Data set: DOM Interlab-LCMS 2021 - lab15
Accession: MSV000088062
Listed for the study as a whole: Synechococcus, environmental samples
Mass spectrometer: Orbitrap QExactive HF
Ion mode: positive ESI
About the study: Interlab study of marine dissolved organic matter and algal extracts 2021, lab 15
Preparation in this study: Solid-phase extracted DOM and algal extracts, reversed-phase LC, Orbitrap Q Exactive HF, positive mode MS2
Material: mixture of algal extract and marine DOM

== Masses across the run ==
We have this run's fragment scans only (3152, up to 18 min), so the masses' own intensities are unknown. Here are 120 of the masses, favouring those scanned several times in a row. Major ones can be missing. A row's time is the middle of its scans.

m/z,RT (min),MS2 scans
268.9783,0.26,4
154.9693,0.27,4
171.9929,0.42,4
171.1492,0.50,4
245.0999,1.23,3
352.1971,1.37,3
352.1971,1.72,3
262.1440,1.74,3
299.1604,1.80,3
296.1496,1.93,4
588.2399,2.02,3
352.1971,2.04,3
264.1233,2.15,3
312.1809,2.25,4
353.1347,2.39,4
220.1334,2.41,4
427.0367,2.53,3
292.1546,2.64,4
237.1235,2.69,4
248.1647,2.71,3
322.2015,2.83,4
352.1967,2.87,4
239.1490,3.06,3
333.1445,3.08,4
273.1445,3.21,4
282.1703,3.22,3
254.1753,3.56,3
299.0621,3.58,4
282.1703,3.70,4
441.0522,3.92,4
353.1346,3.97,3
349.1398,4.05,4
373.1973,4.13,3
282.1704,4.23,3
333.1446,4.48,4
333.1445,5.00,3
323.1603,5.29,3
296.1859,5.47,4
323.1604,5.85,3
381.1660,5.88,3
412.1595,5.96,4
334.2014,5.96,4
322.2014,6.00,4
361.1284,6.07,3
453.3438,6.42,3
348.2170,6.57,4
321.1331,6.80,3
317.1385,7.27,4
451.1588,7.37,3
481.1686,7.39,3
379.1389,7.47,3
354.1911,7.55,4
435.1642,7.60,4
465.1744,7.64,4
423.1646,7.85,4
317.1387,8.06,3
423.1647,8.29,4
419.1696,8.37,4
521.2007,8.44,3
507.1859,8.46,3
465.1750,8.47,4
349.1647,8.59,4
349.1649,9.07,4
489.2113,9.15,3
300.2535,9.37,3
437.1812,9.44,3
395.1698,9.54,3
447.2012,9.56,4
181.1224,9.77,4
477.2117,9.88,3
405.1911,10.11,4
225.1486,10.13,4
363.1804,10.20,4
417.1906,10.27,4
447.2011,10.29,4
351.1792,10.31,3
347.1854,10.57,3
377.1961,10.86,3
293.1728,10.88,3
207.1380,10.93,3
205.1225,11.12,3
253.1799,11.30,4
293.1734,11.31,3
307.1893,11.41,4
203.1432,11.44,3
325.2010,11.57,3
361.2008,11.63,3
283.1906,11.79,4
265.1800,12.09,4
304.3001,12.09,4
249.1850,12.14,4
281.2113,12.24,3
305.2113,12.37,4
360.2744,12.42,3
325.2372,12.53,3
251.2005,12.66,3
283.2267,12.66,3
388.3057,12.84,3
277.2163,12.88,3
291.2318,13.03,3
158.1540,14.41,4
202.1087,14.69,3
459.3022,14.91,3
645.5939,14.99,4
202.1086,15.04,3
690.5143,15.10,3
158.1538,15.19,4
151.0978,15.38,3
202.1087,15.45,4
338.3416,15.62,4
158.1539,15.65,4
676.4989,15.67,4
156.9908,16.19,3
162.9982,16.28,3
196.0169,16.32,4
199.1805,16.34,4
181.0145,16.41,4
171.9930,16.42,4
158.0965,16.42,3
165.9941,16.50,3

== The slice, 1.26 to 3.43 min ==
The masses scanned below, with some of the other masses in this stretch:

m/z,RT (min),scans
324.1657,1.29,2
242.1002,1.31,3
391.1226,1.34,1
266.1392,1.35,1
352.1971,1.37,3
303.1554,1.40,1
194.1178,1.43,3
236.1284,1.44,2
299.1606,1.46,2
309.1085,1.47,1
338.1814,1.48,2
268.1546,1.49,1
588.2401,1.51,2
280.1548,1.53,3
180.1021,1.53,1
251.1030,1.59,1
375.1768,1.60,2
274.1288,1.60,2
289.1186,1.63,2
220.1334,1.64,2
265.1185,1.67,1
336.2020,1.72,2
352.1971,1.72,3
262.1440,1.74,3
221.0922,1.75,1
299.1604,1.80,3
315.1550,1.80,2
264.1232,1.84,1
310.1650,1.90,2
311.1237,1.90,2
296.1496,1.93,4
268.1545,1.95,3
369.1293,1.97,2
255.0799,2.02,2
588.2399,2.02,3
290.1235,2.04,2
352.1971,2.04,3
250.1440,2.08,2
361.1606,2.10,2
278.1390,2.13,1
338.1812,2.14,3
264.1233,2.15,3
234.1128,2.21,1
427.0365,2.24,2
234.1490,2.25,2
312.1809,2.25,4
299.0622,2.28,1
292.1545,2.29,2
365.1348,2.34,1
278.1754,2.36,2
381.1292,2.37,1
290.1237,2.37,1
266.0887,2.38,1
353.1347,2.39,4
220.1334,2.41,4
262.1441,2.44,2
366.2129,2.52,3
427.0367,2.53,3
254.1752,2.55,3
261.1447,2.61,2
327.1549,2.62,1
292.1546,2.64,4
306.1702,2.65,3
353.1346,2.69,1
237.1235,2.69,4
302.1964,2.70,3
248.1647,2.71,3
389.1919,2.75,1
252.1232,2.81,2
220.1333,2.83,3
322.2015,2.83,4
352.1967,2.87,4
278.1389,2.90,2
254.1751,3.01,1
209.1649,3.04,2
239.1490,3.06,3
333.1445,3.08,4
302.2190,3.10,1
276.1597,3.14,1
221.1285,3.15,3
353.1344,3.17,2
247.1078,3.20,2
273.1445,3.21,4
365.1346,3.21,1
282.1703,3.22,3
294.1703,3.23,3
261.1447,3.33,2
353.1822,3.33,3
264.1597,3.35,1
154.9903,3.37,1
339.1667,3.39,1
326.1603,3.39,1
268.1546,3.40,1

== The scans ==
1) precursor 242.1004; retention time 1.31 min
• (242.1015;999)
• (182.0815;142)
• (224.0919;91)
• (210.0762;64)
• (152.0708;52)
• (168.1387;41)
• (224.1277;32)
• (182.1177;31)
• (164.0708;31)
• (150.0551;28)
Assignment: Not annotated.

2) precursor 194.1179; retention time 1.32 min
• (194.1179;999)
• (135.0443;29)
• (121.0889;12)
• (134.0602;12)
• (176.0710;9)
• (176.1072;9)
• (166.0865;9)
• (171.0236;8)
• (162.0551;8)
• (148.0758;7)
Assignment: Tentative composition C11H16NO2+. (p = 0.80).
Annotated peaks:
121.0889: C8H11N+•
134.0602: C8H8NO+ (C3H8O lost)
135.0443: C8H7O2+ (C3H9N lost)
148.0758: C9H10NO+ (C2H6O lost)
166.0865: C9H12NO2+ (C2H4 lost)
176.1072: C11H14NO+ (H2O lost)
194.1179: C11H16NO2+ (precursor)

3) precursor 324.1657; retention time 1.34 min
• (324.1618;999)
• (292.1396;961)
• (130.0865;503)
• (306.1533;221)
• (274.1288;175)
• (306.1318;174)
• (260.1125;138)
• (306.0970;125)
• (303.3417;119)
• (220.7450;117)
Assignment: Tentative composition C13H26NO8+. This scan alone may not settle the call. (p = 0.77).
Annotated peaks:
130.0865: C6H12NO2+
260.1125: C11H18NO6+
274.1288: C12H20NO6+
292.1396: C12H22NO7+ (CH4O lost)

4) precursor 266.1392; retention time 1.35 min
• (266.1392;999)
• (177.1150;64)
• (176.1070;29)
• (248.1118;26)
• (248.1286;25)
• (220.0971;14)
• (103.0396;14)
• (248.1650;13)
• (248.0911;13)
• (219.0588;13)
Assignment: The ion is C14H20NO4+. (p = 0.99).
Annotated peaks:
103.0396: C4H7O3+
176.1070: C11H14NO+ (C3H6O3 lost)
220.0971: C12H14NO3+ (C2H6O lost)
248.1286: C14H18NO3+ (H2O lost)
266.1392: C14H20NO4+ (precursor)

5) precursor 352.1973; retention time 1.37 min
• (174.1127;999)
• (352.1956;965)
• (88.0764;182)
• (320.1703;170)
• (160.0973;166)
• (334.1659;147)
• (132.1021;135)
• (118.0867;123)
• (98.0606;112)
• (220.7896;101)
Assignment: C15H30NO8+; most likely C15H29NO8 as [M+H]+. No structure assigned. (p = 0.77).
Annotated peaks:
88.0764: C4H10NO+
98.0606: C5H8NO+
118.0867: C5H12NO2+
132.1021: C6H14NO2+
160.0973: C7H14NO3+
174.1127: C8H16NO3+
320.1703: C14H26NO7+ (CH4O lost)
352.1956: C15H30NO8+ (precursor)

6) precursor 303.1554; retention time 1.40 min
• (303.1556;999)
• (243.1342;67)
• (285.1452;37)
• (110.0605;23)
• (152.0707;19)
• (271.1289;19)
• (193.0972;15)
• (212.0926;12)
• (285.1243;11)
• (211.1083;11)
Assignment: Tentative composition C13H23N2O6+. (p = 0.72).
Annotated peaks:
110.0605: C6H8NO+
152.0707: C8H10NO2+
193.0972: C10H13N2O2+
211.1083: C10H15N2O3+ (C3H8O3 lost)
212.0926: C10H14NO4+ (C3H9NO2 lost)
243.1342: C11H19N2O4+ (C2H4O2 lost)
271.1289: C12H19N2O5+ (CH4O lost)
285.1452: C13H21N2O5+ (H2O lost)
303.1556: C13H23N2O6+ (precursor)

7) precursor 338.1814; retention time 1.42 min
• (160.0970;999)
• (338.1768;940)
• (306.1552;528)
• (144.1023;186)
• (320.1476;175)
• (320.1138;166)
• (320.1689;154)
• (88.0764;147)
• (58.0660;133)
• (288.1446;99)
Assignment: C14H28NO8+; most likely C14H27NO8 as [M+H]+. No structure assigned. (p = 0.71).
Annotated peaks:
58.0660: C3H8N+
88.0764: C4H10NO+
144.1023: C7H14NO2+
160.0970: C7H14NO3+
288.1446: C13H22NO6+
306.1552: C13H24NO7+ (CH4O lost)

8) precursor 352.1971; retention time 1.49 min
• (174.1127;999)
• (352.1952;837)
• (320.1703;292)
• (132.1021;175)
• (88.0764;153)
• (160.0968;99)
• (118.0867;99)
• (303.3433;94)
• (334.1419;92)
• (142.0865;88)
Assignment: C15H30NO8+; most likely C15H29NO8 as [M+H]+. No structure assigned. (p = 0.77).
Annotated peaks:
88.0764: C4H10NO+
118.0867: C5H12NO2+
132.1021: C6H14NO2+
142.0865: C7H12NO2+
160.0968: C7H14NO3+
174.1127: C8H16NO3+
320.1703: C14H26NO7+ (CH4O lost)
352.1952: C15H30NO8+ (precursor)

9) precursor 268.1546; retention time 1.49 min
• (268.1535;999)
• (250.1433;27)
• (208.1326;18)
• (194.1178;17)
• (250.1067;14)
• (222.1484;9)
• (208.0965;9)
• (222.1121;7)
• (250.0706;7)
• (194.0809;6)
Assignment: Tentative composition C14H22NO4+.

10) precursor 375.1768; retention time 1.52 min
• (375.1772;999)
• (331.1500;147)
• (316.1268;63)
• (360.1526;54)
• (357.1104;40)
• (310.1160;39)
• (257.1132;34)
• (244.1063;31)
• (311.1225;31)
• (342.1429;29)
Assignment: C16H27N2O8+; most likely C16H26N2O8 as [M+H]+. No structure assigned. (p = 0.85).
Annotated peaks:
244.1063: C10H16N2O5+•
257.1132: C11H17N2O5+
310.1160: C14H18N2O6+•
316.1268: C13H20N2O7+•
331.1500: C14H23N2O7+ (C2H4O lost)
342.1429: C15H22N2O7+•
360.1526: C15H24N2O8+•
375.1772: C16H27N2O8+ (precursor)

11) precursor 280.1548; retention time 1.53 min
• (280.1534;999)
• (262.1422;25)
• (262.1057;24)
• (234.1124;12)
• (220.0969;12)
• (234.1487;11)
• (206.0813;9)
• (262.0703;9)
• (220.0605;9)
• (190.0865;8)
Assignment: The ion is C15H22NO4+. (p = 0.95).
Annotated peaks:
190.0865: C11H12NO2+ (C4H10O2 lost)
206.0813: C11H12NO3+ (C4H10O lost)
220.0969: C12H14NO3+ (C3H8O lost)
234.1124: C13H16NO3+ (C2H6O lost)
234.1487: C14H20NO2+ (CH2O2 lost)
280.1534: C15H22NO4+ (precursor)

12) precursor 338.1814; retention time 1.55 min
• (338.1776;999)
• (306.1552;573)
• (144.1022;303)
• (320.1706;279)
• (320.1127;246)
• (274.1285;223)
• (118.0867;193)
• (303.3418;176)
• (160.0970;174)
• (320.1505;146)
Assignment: Tentative composition C14H28NO8+. (p = 0.53).
Annotated peaks:
118.0867: C5H12NO2+
144.1022: C7H14NO2+
160.0970: C7H14NO3+
274.1285: C12H20NO6+
306.1552: C13H24NO7+ (CH4O lost)
320.1706: C14H26NO7+ (H2O lost)

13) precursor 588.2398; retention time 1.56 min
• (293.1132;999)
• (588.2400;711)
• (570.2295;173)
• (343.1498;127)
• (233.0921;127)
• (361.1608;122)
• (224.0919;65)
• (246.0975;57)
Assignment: Neutral losses: H2O to 570.2295. Formula candidates: C25H38N3O13+, score 0.35.

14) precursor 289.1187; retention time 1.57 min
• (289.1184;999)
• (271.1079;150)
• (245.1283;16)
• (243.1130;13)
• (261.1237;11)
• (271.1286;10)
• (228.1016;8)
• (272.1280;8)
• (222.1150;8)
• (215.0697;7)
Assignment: C15H17N2O4+; most likely C15H16N2O4 as [M+H]+. No structure assigned. (p = 0.70).
Annotated peaks:
228.1016: C14H14NO2+ (CH3NO2 lost)
243.1130: C14H15N2O2+ (CH2O2 lost)
245.1283: C14H17N2O2+ (CO2 lost)
261.1237: C14H17N2O3+ (CO lost)
271.1079: C15H15N2O3+ (H2O lost)
289.1184: C15H17N2O4+ (precursor)

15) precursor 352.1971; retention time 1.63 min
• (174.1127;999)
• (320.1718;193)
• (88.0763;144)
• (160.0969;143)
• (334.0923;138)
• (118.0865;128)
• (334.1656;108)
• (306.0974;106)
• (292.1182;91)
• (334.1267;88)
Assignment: C15H30NO8+; most likely C15H29NO8 as [M+H]+. No structure assigned. (p = 0.76).
Annotated peaks:
88.0763: C4H10NO+
118.0865: C5H12NO2+
160.0969: C7H14NO3+
174.1127: C8H16NO3+
320.1718: C14H26NO7+ (CH4O lost)

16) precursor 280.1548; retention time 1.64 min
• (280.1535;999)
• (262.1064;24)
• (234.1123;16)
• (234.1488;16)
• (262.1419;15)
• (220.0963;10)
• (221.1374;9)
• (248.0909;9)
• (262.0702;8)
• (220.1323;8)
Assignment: The ion is C15H22NO4+.

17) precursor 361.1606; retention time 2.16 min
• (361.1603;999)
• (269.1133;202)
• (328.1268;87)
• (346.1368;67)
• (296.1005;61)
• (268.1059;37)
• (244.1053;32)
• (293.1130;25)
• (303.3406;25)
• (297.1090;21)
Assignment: C15H25N2O8+; most likely C15H24N2O8 as [M+H]+. No structure assigned. (p = 0.94). Likely class: Carboxylic acids and derivatives.
Annotated peaks:
244.1053: C10H16N2O5+•
268.1059: C12H16N2O5+•
269.1133: C12H17N2O5+ (C3H8O3 lost)
293.1130: C14H17N2O5+
296.1005: C13H16N2O6+•
297.1090: C13H17N2O6+
328.1268: C14H20N2O7+•
361.1603: C15H25N2O8+ (precursor)

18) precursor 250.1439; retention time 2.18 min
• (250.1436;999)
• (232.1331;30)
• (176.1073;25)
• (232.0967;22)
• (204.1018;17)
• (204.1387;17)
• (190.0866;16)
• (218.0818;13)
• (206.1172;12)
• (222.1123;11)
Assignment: The ion is C14H20NO3+. (p = 0.99).
Annotated peaks:
176.1073: C11H14NO+ (C3H6O2 lost)
190.0866: C11H12NO2+ (C3H8O lost)
204.1018: C12H14NO2+ (C2H6O lost)
204.1387: C13H18NO+ (CH2O2 lost)
206.1172: C12H16NO2+ (C2H4O lost)
222.1123: C12H16NO3+ (C2H4 lost)
232.1331: C14H18NO2+ (H2O lost)
250.1436: C14H20NO3+ (precursor)

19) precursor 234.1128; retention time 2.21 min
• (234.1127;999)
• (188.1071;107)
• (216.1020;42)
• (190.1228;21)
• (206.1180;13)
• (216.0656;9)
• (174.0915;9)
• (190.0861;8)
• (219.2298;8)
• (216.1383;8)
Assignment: The ion is C13H16NO3+. (p = 1.00).
Annotated peaks:
174.0915: C11H12NO+ (C2H4O2 lost)
188.1071: C12H14NO+ (CH2O2 lost)
190.0861: C11H12NO2+ (C2H4O lost)
190.1228: C12H16NO+ (CO2 lost)
206.1180: C12H16NO2+ (CO lost)
216.1020: C13H14NO2+ (H2O lost)
234.1127: C13H16NO3+ (precursor)

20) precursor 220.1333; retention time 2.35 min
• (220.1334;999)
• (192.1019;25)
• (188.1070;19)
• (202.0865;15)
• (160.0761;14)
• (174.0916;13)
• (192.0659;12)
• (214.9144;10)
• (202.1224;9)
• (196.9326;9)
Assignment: The ion is C13H18NO2+. (p = 0.95).
Annotated peaks:
160.0761: C10H10NO+ (C3H8O lost)
174.0916: C11H12NO+ (C2H6O lost)
188.1070: C12H14NO+ (CH4O lost)
192.1019: C11H14NO2+ (C2H4 lost)
202.1224: C13H16NO+ (H2O lost)
220.1334: C13H18NO2+ (precursor)

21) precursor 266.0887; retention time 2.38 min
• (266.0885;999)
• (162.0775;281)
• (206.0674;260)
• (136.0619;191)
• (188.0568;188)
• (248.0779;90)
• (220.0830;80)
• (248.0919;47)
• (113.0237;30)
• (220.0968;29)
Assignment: C10H12N5O4+; most likely C10H11N5O4 as [M+H]+. No structure assigned. (p = 0.90). Likely class: Carboxylic acids and derivatives.
Annotated peaks:
113.0237: C5H5O3+
136.0619: C5H6N5+
162.0775: C7H8N5+
188.0568: C8H6N5O+ (C2H6O3 lost)
206.0674: C8H8N5O2+ (C2H4O2 lost)
220.0830: C9H10N5O2+ (CH2O2 lost)
248.0779: C10H10N5O3+ (H2O lost)
266.0885: C10H12N5O4+ (precursor)

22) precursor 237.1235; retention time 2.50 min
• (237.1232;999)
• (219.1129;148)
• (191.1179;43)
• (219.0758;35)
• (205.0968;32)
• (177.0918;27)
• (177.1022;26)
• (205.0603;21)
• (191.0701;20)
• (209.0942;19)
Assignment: The ion is C12H17N2O3+. (p = 1.00).
Annotated peaks:
177.0918: C11H13O2+ (CH4N2O lost)
177.1022: C10H13N2O+ (C2H4O2 lost)
191.0701: C11H11O3+ (CH6N2 lost)
191.1179: C11H15N2O+ (CH2O2 lost)
205.0968: C11H13N2O2+ (CH4O lost)
219.1129: C12H15N2O2+ (H2O lost)
237.1232: C12H17N2O3+ (precursor)

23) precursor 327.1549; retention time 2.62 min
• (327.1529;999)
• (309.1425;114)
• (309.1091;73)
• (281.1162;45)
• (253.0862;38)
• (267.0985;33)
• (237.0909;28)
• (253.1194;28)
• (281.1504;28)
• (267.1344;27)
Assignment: Neutral losses: CH2O2 to 281.1504, C2H4O2 to 267.1344.

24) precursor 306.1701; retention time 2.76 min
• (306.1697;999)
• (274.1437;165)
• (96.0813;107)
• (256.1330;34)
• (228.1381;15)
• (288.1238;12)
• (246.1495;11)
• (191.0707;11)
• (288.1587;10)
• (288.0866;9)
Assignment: C17H24NO4+; most likely C17H23NO4 as [M+H]+. No structure assigned. (p = 0.79).
Annotated peaks:
96.0813: C6H10N+
191.0707: C11H11O3+
228.1381: C15H18NO+ (C2H6O3 lost)
246.1495: C15H20NO2+ (C2H4O2 lost)
256.1330: C16H18NO2+
274.1437: C16H20NO3+ (CH4O lost)
306.1697: C17H24NO4+ (precursor)
Possible structures for C17H23NO4 [M+H]+ (probability):
0.19 COC1CC=C2CCN3CCCC4(O)COC(=O)C=C4C23C1
0.81 other

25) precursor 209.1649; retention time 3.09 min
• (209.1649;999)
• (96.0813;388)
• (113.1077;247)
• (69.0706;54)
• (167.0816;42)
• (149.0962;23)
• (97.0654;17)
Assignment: The ion is C12H21N2O+. (p = 0.99).
Annotated peaks:
69.0706: C5H9+
96.0813: C6H10N+
97.0654: C6H9O+
113.1077: C6H13N2+ (C6H8O lost)
149.0962: C10H13O+ (C2H8N2 lost)
209.1649: C12H21N2O+ (precursor)

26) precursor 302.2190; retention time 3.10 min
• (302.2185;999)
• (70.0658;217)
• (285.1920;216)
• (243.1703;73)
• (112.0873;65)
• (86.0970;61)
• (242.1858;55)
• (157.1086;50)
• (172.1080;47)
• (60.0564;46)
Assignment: C13H28N5O3+; most likely C13H27N5O3 as [M+H]+. No structure assigned. (p = 0.96). Likely class: Carboxylic acids and derivatives.
Annotated peaks:
70.0658: C4H8N+
86.0970: C5H12N+
112.0873: C5H10N3+
157.1086: C6H13N4O+
172.1080: C7H14N3O2+
243.1703: C12H23N2O3+ (CH5N3 lost)
285.1920: C13H25N4O3+ (NH3 lost)
302.2185: C13H28N5O3+ (precursor)

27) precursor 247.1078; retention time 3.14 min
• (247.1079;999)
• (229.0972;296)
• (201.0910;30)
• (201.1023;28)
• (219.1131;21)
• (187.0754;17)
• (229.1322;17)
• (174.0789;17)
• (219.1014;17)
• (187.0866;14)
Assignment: The ion is C13H15N2O3+. (p = 1.00).
Annotated peaks:
187.0754: C12H11O2+ (CH4N2O lost)
187.0866: C11H11N2O+ (C2H4O2 lost)
201.1023: C12H13N2O+ (CH2O2 lost)
219.1131: C12H15N2O2+ (CO lost)
229.0972: C13H13N2O2+ (H2O lost)
247.1079: C13H15N2O3+ (precursor)

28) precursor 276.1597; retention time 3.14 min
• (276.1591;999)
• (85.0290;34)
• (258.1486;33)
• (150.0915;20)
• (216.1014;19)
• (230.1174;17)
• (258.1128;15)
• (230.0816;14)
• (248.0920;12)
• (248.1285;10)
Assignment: The ion is C16H22NO3+. (p = 0.93).
Annotated peaks:
85.0290: C4H5O2+
150.0915: C9H12NO+
230.1174: C14H16NO2+ (C2H6O lost)
248.1285: C14H18NO3+ (C2H4 lost)
258.1486: C16H20NO2+ (H2O lost)
276.1591: C16H22NO3+ (precursor)

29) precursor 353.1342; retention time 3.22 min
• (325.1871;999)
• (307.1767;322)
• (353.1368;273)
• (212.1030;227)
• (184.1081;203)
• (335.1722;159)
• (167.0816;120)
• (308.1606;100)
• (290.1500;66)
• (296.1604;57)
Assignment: Tentative composition C16H21N2O7+. This scan alone may not settle the call.

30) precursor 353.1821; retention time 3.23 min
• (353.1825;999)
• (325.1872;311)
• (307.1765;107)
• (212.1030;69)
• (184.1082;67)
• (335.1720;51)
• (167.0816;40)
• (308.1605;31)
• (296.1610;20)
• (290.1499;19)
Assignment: The ion is C16H25N4O5+. (p = 1.00).
Annotated peaks:
167.0816: C8H11N2O2+
184.1082: C8H14N3O2+
212.1030: C9H14N3O3+
290.1499: C15H20N3O3+ (CH5NO2 lost)
296.1610: C14H22N3O4+ (C2H3NO lost)
307.1765: C15H23N4O3+ (CH2O2 lost)
308.1605: C15H22N3O4+ (CH3NO lost)
325.1872: C15H25N4O4+ (CO lost)
335.1720: C16H23N4O4+ (H2O lost)
353.1825: C16H25N4O5+ (precursor)

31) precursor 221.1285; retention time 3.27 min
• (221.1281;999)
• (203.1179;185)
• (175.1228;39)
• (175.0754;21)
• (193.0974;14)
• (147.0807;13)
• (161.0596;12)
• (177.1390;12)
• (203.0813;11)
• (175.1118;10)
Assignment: C12H17N2O2+; most likely C12H16N2O2 as [M+H]+. No structure assigned. (p = 0.75).
Annotated peaks:
147.0807: C10H11O+ (C2H6N2O lost)
161.0596: C10H9O2+ (C2H8N2 lost)
175.0754: C11H11O2+ (CH6N2 lost)
175.1228: C11H15N2+ (CH2O2 lost)
177.1390: C11H17N2+ (CO2 lost)
193.0974: C10H13N2O2+ (C2H4 lost)
203.1179: C12H15N2O+ (H2O lost)
221.1281: C12H17N2O2+ (precursor)
Possible structures for C12H16N2O2 [M+H]+ (probability):
0.06 Collacyclumine C, CC1=C2NC(C)(C)C(=O)C2=NC(C)(C)C1=O
0.04 4-(5,6,7,8-tetrahydro-1,8-naphthyridin-2-yl)butanoic acid, O=C(O)CCCc1ccc2c(n1)NCCC2
0.90 other

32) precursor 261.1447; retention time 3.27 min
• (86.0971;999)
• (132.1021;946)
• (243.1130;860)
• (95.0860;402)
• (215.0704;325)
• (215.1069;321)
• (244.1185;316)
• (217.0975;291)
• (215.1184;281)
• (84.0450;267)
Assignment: [M+H]+ of C11H20N2O5; a weak lead is gamma-Glutamylleucine, CC(C)CC(NC(=O)CCC(N)C(=O)O)C(=O)O or something close to it.

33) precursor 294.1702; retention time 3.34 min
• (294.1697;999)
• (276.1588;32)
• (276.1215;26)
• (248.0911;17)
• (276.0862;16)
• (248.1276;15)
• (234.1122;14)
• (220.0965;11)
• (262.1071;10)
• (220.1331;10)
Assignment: Tentative composition C16H24NO4+.

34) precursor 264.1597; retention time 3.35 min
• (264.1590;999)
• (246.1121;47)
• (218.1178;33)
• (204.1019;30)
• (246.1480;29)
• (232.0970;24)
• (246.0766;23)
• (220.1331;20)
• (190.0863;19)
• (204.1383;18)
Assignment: Tentative composition C15H22NO3+. Another ion of the same compound would help confirm this. (p = 0.88).
Annotated peaks:
190.0863: C11H12NO2+ (C4H10O lost)
204.1019: C12H14NO2+ (C3H8O lost)
204.1383: C13H18NO+ (C2H4O2 lost)
218.1178: C13H16NO2+ (C2H6O lost)
220.1331: C13H18NO2+ (C2H4O lost)
264.1590: C15H22NO3+ (precursor)

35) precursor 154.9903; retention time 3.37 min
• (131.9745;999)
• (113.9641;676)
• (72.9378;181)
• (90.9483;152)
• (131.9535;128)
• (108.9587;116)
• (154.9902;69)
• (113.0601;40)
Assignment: Likely inorganic or metal-containing ion. (p = 0.80)

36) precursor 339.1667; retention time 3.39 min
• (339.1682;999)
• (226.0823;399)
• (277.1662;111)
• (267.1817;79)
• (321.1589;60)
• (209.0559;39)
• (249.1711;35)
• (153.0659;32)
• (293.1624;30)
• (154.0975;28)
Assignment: Tentative composition C15H23N4O5+. (p = 0.81).
Annotated peaks:
153.0659: C7H9N2O2+
154.0975: C7H12N3O+
209.0559: C9H9N2O4+
226.0823: C9H12N3O4+
249.1711: C13H21N4O+ (C2H2O4 lost)
267.1817: C13H23N4O2+ (C2O3 lost)
277.1662: C14H21N4O2+ (CH2O3 lost)
293.1624: C14H21N4O3+ (CH2O2 lost)
339.1682: C15H23N4O5+ (precursor)

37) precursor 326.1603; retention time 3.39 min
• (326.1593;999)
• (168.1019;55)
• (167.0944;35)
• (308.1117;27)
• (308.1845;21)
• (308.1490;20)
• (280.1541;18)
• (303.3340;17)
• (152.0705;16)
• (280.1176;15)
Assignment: Tentative composition C16H24NO6+. (p = 0.56).
Annotated peaks:
152.0705: C8H10NO2+
167.0944: C9H13NO2+•
168.1019: C9H14NO2+
280.1541: C15H22NO4+ (CH2O2 lost)
308.1490: C16H22NO5+ (H2O lost)
326.1593: C16H24NO6+ (precursor)

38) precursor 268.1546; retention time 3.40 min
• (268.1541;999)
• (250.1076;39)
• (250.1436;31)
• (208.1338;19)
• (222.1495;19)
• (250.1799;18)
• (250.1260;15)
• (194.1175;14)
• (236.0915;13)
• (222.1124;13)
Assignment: Tentative composition C14H22NO4+. (p = 0.89).
Annotated peaks:
194.1175: C11H16NO2+ (C3H6O2 lost)
208.1338: C12H18NO2+ (C2H4O2 lost)
222.1124: C12H16NO3+ (C2H6O lost)
222.1495: C13H20NO2+ (CH2O2 lost)
250.1436: C14H20NO3+ (H2O lost)
268.1541: C14H22NO4+ (precursor)
Possible structures for C14H21NO4 [M+H]+ (probability):
0.17 3,5-diethoxycarbonyl-1,4-dihydrocollidine, CCOC(=O)C1=C(C)NC(C)=C(C(=O)OCC)C1C
0.83 other

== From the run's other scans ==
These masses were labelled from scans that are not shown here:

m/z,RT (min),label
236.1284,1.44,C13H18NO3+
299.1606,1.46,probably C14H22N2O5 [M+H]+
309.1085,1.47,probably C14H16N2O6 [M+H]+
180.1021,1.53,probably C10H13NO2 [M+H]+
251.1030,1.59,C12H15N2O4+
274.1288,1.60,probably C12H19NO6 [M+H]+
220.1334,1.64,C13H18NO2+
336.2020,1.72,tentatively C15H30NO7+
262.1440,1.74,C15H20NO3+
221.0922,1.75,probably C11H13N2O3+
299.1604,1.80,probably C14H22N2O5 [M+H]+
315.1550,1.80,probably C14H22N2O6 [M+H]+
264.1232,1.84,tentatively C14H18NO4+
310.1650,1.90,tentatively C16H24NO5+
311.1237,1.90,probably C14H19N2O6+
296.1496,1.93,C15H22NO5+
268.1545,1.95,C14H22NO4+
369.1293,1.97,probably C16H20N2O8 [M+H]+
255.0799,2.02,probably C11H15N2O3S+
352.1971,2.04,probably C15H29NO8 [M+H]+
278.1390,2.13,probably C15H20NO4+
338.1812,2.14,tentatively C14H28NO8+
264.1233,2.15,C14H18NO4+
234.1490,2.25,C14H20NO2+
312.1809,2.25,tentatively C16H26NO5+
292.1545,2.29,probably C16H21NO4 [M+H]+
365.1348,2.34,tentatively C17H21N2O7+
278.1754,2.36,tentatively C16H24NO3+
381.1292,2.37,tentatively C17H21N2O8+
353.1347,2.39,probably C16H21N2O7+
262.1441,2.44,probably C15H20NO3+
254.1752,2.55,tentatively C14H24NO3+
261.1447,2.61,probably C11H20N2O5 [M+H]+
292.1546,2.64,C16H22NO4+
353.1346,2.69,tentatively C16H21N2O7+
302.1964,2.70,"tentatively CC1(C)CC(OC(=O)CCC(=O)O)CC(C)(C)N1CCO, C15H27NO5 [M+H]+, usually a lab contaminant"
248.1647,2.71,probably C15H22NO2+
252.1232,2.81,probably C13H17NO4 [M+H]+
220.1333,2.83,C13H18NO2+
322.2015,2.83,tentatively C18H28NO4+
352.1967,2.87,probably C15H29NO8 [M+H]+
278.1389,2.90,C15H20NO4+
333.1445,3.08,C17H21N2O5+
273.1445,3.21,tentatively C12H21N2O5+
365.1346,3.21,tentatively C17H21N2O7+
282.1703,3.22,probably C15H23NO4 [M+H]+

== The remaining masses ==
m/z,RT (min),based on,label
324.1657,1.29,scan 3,tentatively C13H26NO8+
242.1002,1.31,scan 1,not assigned
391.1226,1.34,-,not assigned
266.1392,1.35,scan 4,C14H20NO4+
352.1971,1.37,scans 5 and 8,probably C15H29NO8 [M+H]+
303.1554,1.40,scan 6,tentatively C13H23N2O6+
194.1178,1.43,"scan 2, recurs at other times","tentatively C11H16NO2+ (perhaps background, or a peak's tail)"
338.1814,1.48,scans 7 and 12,probably C14H27NO8 [M+H]+
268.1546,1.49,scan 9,tentatively C14H22NO4+
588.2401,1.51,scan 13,not assigned
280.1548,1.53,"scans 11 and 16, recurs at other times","C15H22NO4+ (perhaps background, or a peak's tail)"
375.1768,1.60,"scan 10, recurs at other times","probably C16H26N2O8 [M+H]+ (perhaps background, or a peak's tail)"
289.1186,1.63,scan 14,probably C15H16N2O4 [M+H]+
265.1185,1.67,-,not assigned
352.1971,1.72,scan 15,probably C15H29NO8 [M+H]+
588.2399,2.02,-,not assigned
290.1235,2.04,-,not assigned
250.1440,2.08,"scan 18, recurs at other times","C14H20NO3+ (perhaps background, or a peak's tail)"
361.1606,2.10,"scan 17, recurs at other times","probably C15H24N2O8 [M+H]+ (perhaps background, or a peak's tail)"
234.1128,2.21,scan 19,C13H16NO3+
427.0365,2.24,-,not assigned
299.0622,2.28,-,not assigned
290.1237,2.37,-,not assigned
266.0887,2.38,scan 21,probably C10H11N5O4 [M+H]+
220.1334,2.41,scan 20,C13H18NO2+
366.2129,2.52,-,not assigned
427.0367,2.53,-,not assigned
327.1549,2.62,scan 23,not assigned
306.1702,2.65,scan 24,probably C17H23NO4 [M+H]+
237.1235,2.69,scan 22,C12H17N2O3+
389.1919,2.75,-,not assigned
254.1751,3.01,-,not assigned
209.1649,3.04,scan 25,C12H21N2O+
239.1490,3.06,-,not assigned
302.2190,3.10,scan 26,probably C13H27N5O3 [M+H]+
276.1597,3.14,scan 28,C16H22NO3+
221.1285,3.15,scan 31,probably C12H16N2O2 [M+H]+
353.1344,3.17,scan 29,tentatively C16H21N2O7+
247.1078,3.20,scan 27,C13H15N2O3+
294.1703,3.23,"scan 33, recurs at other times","tentatively C16H24NO4+ (perhaps background, or a peak's tail)"
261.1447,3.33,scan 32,"tentatively gamma-Glutamylleucine or an isomer, C11H20N2O5 [M+H]+"
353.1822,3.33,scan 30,C16H25N4O5+
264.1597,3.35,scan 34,tentatively C15H22NO3+
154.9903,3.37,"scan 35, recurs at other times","probably an inorganic or metal-containing ion (perhaps background, or a peak's tail)"
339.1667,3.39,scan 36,tentatively C15H23N4O5+
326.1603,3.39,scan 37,tentatively C16H24NO6+
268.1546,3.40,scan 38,tentatively C14H22NO4+